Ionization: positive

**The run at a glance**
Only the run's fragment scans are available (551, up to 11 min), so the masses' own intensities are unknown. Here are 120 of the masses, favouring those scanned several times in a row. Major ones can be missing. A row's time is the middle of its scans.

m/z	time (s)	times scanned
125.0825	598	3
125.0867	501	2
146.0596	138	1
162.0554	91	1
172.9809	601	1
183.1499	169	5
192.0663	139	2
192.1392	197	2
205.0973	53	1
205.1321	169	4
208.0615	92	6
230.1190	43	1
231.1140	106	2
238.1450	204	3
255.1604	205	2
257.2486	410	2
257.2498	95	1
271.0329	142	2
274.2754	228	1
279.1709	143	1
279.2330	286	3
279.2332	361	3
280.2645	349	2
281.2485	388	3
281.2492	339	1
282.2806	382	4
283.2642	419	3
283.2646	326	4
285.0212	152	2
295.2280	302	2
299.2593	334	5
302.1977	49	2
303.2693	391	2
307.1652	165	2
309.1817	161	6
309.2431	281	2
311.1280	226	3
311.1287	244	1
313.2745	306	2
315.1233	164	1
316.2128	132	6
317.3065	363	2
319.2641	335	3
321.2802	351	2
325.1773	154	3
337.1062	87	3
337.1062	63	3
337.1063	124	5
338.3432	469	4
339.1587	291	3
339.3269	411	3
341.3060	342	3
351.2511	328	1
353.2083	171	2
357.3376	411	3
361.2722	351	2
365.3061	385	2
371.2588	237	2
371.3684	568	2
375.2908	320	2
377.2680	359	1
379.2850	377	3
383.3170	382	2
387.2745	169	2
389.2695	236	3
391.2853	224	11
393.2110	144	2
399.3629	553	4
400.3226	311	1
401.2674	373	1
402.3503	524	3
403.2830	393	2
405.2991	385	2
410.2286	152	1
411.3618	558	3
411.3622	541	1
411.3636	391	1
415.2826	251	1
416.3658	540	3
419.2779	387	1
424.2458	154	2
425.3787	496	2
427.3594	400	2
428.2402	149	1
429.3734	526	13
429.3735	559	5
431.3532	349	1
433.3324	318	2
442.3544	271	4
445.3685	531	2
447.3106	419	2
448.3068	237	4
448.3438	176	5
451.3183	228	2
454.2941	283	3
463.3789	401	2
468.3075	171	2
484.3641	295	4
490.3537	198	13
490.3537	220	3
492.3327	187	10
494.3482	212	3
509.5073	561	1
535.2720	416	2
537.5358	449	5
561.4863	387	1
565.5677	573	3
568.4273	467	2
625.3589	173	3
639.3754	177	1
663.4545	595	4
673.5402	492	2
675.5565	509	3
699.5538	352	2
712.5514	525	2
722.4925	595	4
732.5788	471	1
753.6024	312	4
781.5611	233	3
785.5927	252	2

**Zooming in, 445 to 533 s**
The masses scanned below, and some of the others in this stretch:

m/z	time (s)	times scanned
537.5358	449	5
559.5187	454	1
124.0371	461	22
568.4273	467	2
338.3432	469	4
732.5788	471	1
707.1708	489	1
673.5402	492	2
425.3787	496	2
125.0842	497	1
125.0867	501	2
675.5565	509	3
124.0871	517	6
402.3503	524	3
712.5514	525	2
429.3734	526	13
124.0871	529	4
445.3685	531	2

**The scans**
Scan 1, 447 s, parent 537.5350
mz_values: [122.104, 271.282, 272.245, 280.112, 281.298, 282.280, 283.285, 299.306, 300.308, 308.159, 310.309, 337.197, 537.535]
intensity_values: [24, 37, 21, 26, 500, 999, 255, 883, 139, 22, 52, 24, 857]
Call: [M+H]+ of C34H68N2O2; a weak lead is N-[2-(hexadecanoylamino)ethyl]hexadecanamide, CCCCCCCCCCCCCCCC(=O)NCCNC(=O)CCCCCCCCCCCCCCC or something close to it. Likely class: Fatty Acyls.
Peaks:
m/z 537.535 C34H69N2O2+ (precursor)
m/z 310.309 C20H40NO+
m/z 299.306 C18H39N2O+
m/z 282.280 C18H36NO+

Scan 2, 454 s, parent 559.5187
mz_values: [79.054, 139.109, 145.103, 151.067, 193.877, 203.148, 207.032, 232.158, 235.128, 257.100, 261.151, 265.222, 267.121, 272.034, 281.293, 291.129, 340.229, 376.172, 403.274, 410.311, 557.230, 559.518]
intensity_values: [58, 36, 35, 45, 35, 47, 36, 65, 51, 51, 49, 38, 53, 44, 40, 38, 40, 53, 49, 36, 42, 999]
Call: Best ion formula, uncertain: C34H68N2NaO2+. Another ion of the same compound would help confirm this.

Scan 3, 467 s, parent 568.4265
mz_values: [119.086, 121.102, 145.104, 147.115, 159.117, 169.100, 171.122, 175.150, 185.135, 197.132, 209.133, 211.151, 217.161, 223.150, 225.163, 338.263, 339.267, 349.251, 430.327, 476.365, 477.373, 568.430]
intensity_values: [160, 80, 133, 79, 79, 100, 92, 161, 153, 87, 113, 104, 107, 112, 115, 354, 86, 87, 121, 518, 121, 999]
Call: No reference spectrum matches. No confident formula. Fragments with one fitting formula: 159.117 C12H15+, 121.102 C9H13+, 119.086 C9H11+.

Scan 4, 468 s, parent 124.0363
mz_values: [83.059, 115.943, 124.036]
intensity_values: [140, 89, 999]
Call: Best ion formula, uncertain: C4H7NNaO2+. A better scan would help confirm this.

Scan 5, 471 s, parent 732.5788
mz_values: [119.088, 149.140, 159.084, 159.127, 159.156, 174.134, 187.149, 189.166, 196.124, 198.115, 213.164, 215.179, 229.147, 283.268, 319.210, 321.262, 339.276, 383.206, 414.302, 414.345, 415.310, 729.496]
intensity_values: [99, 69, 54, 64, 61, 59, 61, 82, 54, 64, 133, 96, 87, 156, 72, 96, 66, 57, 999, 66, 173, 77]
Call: Best ion formula, uncertain: C44H78NO7+.
Peaks:
m/z 415.310 C26H41NO3+•
m/z 414.302 C26H40NO3+
m/z 383.206 C20H31O7+
m/z 321.262 C17H37O5+
m/z 319.210 C16H31O6+
m/z 215.179 C16H23+
m/z 213.164 C16H21+

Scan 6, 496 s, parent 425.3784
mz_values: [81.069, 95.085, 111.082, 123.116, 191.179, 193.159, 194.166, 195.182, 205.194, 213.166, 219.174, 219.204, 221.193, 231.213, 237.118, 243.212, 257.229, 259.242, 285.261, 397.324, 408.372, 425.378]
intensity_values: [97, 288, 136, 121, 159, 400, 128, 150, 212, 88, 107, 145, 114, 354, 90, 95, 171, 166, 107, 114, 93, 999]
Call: Best ion formula, uncertain: C30H49O+.

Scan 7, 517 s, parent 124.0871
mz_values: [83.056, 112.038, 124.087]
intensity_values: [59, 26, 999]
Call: The ion is C6H10N3+. A better scan would help confirm this.

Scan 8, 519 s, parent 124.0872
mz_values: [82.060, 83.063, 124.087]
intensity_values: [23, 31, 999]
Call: The ion is C6H10N3+. A better scan would help confirm this.

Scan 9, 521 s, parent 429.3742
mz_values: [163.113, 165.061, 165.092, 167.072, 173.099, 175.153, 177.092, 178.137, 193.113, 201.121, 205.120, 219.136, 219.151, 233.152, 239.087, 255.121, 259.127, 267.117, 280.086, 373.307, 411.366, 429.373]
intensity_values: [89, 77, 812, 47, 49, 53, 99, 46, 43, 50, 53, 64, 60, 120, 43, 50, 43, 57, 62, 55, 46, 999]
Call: The ion is C29H49O2+. A better scan would help confirm this.

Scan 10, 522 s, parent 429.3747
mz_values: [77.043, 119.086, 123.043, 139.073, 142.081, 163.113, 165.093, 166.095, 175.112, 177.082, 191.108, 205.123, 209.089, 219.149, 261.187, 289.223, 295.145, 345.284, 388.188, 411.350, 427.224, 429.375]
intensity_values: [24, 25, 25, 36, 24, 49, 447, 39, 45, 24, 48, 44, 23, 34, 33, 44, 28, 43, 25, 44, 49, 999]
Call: The ion is C29H49O2+. A better scan would help confirm this.

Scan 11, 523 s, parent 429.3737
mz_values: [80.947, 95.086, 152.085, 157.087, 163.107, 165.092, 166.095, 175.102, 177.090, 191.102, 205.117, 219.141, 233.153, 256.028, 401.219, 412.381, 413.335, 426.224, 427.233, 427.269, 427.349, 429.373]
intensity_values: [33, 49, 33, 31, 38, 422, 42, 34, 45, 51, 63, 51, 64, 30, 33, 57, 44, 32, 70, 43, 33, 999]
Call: Best ion formula, uncertain: C29H49O2+.

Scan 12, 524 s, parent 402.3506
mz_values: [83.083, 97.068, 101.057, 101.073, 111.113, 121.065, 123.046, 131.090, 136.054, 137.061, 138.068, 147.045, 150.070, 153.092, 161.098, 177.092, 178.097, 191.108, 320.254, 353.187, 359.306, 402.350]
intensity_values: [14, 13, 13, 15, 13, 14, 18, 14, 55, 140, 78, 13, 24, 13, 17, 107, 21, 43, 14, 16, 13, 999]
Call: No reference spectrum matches. No confident formula. Fragments with one fitting formula: 153.092 C9H13O2+.

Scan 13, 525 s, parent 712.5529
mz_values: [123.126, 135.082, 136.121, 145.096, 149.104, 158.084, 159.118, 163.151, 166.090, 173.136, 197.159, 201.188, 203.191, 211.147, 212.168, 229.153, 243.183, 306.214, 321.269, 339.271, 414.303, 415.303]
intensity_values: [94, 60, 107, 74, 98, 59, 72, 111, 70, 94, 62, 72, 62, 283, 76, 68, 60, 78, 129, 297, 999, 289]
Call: The ion is C44H74NO6+. A better scan would help confirm this.

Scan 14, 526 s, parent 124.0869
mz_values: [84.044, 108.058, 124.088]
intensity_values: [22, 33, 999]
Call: The ion is C6H10N3+. A better scan would help confirm this.

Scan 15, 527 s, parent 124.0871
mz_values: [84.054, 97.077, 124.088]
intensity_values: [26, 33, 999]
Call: The ion is C6H10N3+. A better scan would help confirm this.

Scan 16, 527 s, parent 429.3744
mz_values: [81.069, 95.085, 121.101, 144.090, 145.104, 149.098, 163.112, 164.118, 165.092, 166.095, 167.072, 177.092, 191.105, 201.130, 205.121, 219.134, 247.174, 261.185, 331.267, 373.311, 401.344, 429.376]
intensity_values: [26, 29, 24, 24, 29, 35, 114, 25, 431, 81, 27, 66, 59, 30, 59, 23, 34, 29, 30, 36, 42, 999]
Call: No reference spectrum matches. Tentative formulas, best first: C29H49O2+ 0.59. Assuming C29H49O2+: fragments: 401.344 C27H45O2+, 373.311 C25H41O2+, 261.185 C17H25O2+, 205.121 C13H17O2+, 191.105 C12H15O2+, 177.092 C11H13O2+, 165.092 C10H13O2+, 163.112 C11H15O+, 121.101 C9H13+, 95.085 C7H11+, 81.069 C6H9+.

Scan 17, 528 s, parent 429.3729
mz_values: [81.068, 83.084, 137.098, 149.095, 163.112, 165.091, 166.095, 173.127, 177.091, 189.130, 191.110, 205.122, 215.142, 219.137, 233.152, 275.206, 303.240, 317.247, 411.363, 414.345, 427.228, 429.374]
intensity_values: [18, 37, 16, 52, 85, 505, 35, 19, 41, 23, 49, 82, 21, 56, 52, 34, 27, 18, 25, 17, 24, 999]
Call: The ion is C29H49O2+.
Peaks:
m/z 429.374 C29H49O2+ (precursor)
m/z 411.363 C29H47O+ (loss of H2O)
m/z 233.152 C15H21O2+ (loss of C14H28)
m/z 219.137 C14H19O2+
m/z 215.142 C15H19O+
m/z 205.122 C13H17O2+
m/z 177.091 C11H13O2+
m/z 165.091 C10H13O2+
m/z 163.112 C11H15O+
m/z 149.095 C10H13O+

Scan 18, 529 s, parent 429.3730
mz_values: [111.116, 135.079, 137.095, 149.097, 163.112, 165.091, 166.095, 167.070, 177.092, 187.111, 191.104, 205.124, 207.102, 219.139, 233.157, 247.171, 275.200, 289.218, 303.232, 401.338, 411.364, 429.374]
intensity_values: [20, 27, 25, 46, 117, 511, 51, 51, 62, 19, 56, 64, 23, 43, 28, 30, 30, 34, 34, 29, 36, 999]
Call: The ion is C29H49O2+. Likely class: Prenol lipids.
Peaks:
m/z 429.374 C29H49O2+ (precursor)
m/z 411.364 C29H47O+ (loss of H2O)
m/z 303.232 C20H31O2+ (loss of C9H18)
m/z 289.218 C19H29O2+ (loss of C10H20)
m/z 275.200 C18H27O2+ (loss of C11H22)
m/z 247.171 C16H23O2+ (loss of C13H26)
m/z 219.139 C14H19O2+
m/z 177.092 C11H13O2+
m/z 165.091 C10H13O2+
m/z 163.112 C11H15O+
m/z 149.097 C10H13O+
m/z 137.095 C9H13O+

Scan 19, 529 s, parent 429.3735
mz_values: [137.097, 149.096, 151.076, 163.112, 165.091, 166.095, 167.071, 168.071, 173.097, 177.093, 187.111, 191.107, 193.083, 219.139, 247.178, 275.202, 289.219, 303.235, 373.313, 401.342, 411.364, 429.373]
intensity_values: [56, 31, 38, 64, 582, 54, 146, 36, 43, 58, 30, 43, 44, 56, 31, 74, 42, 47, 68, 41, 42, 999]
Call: The ion is C29H49O2+. Likely class: Prenol lipids.
Structure candidates, most likely first:
C=C(C)CCCC(C)CCCC(C)CCCC1(C)CCc2c(C)c(O)c(C)c(C)c2O1 as [M+H]+: 0.23
Tocopherylquinone, CC1=C(C)C(=O)C(CCC(C)(O)CCCC(C)CCCC(C)CCCC(C)C)=C(C)C1=O as [M+H-H2O]+: 0.08
C=C(C)C(CCC(C)CCCC(C)C)CCC1(C)CCc2c(C)c(O)c(C)c(C)c2O1 as [M+H]+: 0.04
other: 0.65
Peaks:
m/z 429.373 C29H49O2+ (precursor)
m/z 411.364 C29H47O+ (loss of H2O)
m/z 401.342 C27H45O2+ (loss of C2H4)
m/z 275.202 C18H27O2+ (loss of C11H22)
m/z 219.139 C14H19O2+
m/z 191.107 C12H15O2+
m/z 187.111 C13H15O+
m/z 165.091 C10H13O2+
m/z 163.112 C11H15O+
m/z 149.096 C10H13O+
m/z 137.097 C9H13O+

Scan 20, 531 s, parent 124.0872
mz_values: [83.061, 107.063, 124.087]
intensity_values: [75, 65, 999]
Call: The ion is C6H10N3+.
Peaks:
m/z 124.087 C6H10N3+ (precursor)
m/z 83.061 C4H7N2+ (loss of C2H3N)

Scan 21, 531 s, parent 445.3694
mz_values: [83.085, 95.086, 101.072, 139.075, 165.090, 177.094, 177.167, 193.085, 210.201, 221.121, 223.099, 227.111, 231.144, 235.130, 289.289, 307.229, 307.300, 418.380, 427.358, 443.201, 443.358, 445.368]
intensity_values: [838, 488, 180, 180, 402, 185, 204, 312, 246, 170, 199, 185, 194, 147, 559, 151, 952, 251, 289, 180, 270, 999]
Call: Best ion formula, uncertain: C29H49O3+.
Peaks:
m/z 445.368 C29H49O3+ (precursor)
m/z 427.358 C29H47O2+ (loss of H2O)
m/z 307.300 C21H39O+ (loss of C8H10O2)
m/z 289.289 C21H37+ (loss of C8H12O3)
m/z 193.085 C11H13O3+
m/z 165.090 C10H13O2+
m/z 139.075 C8H11O2+
m/z 95.086 C7H11+
m/z 83.085 C6H11+

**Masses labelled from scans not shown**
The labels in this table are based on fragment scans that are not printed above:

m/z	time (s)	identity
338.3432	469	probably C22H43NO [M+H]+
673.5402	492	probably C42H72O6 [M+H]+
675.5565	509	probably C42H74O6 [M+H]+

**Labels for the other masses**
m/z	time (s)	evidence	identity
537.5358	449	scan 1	tentatively N-[2-(hexadecanoylamino)ethyl]hexadecanamide or an isomer, C34H68N2O2 [M+H]+, usually a lab contaminant
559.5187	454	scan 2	tentatively C34H68N2NaO2+
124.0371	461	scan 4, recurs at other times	tentatively C4H7NNaO2+ (perhaps background, or a peak's tail)
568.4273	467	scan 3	no label
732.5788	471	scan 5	tentatively C44H78NO7+
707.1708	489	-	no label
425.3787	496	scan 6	tentatively C30H49O+
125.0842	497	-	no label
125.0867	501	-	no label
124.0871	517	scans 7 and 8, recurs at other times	probably C6H10N3+ (perhaps background, or a peak's tail)
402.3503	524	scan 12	no label
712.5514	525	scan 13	probably C44H74NO6+
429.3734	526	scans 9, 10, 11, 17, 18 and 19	probably C29H49O2+
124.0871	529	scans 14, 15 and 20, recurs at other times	probably C6H10N3+ (perhaps background, or a peak's tail)
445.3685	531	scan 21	tentatively C29H49O3+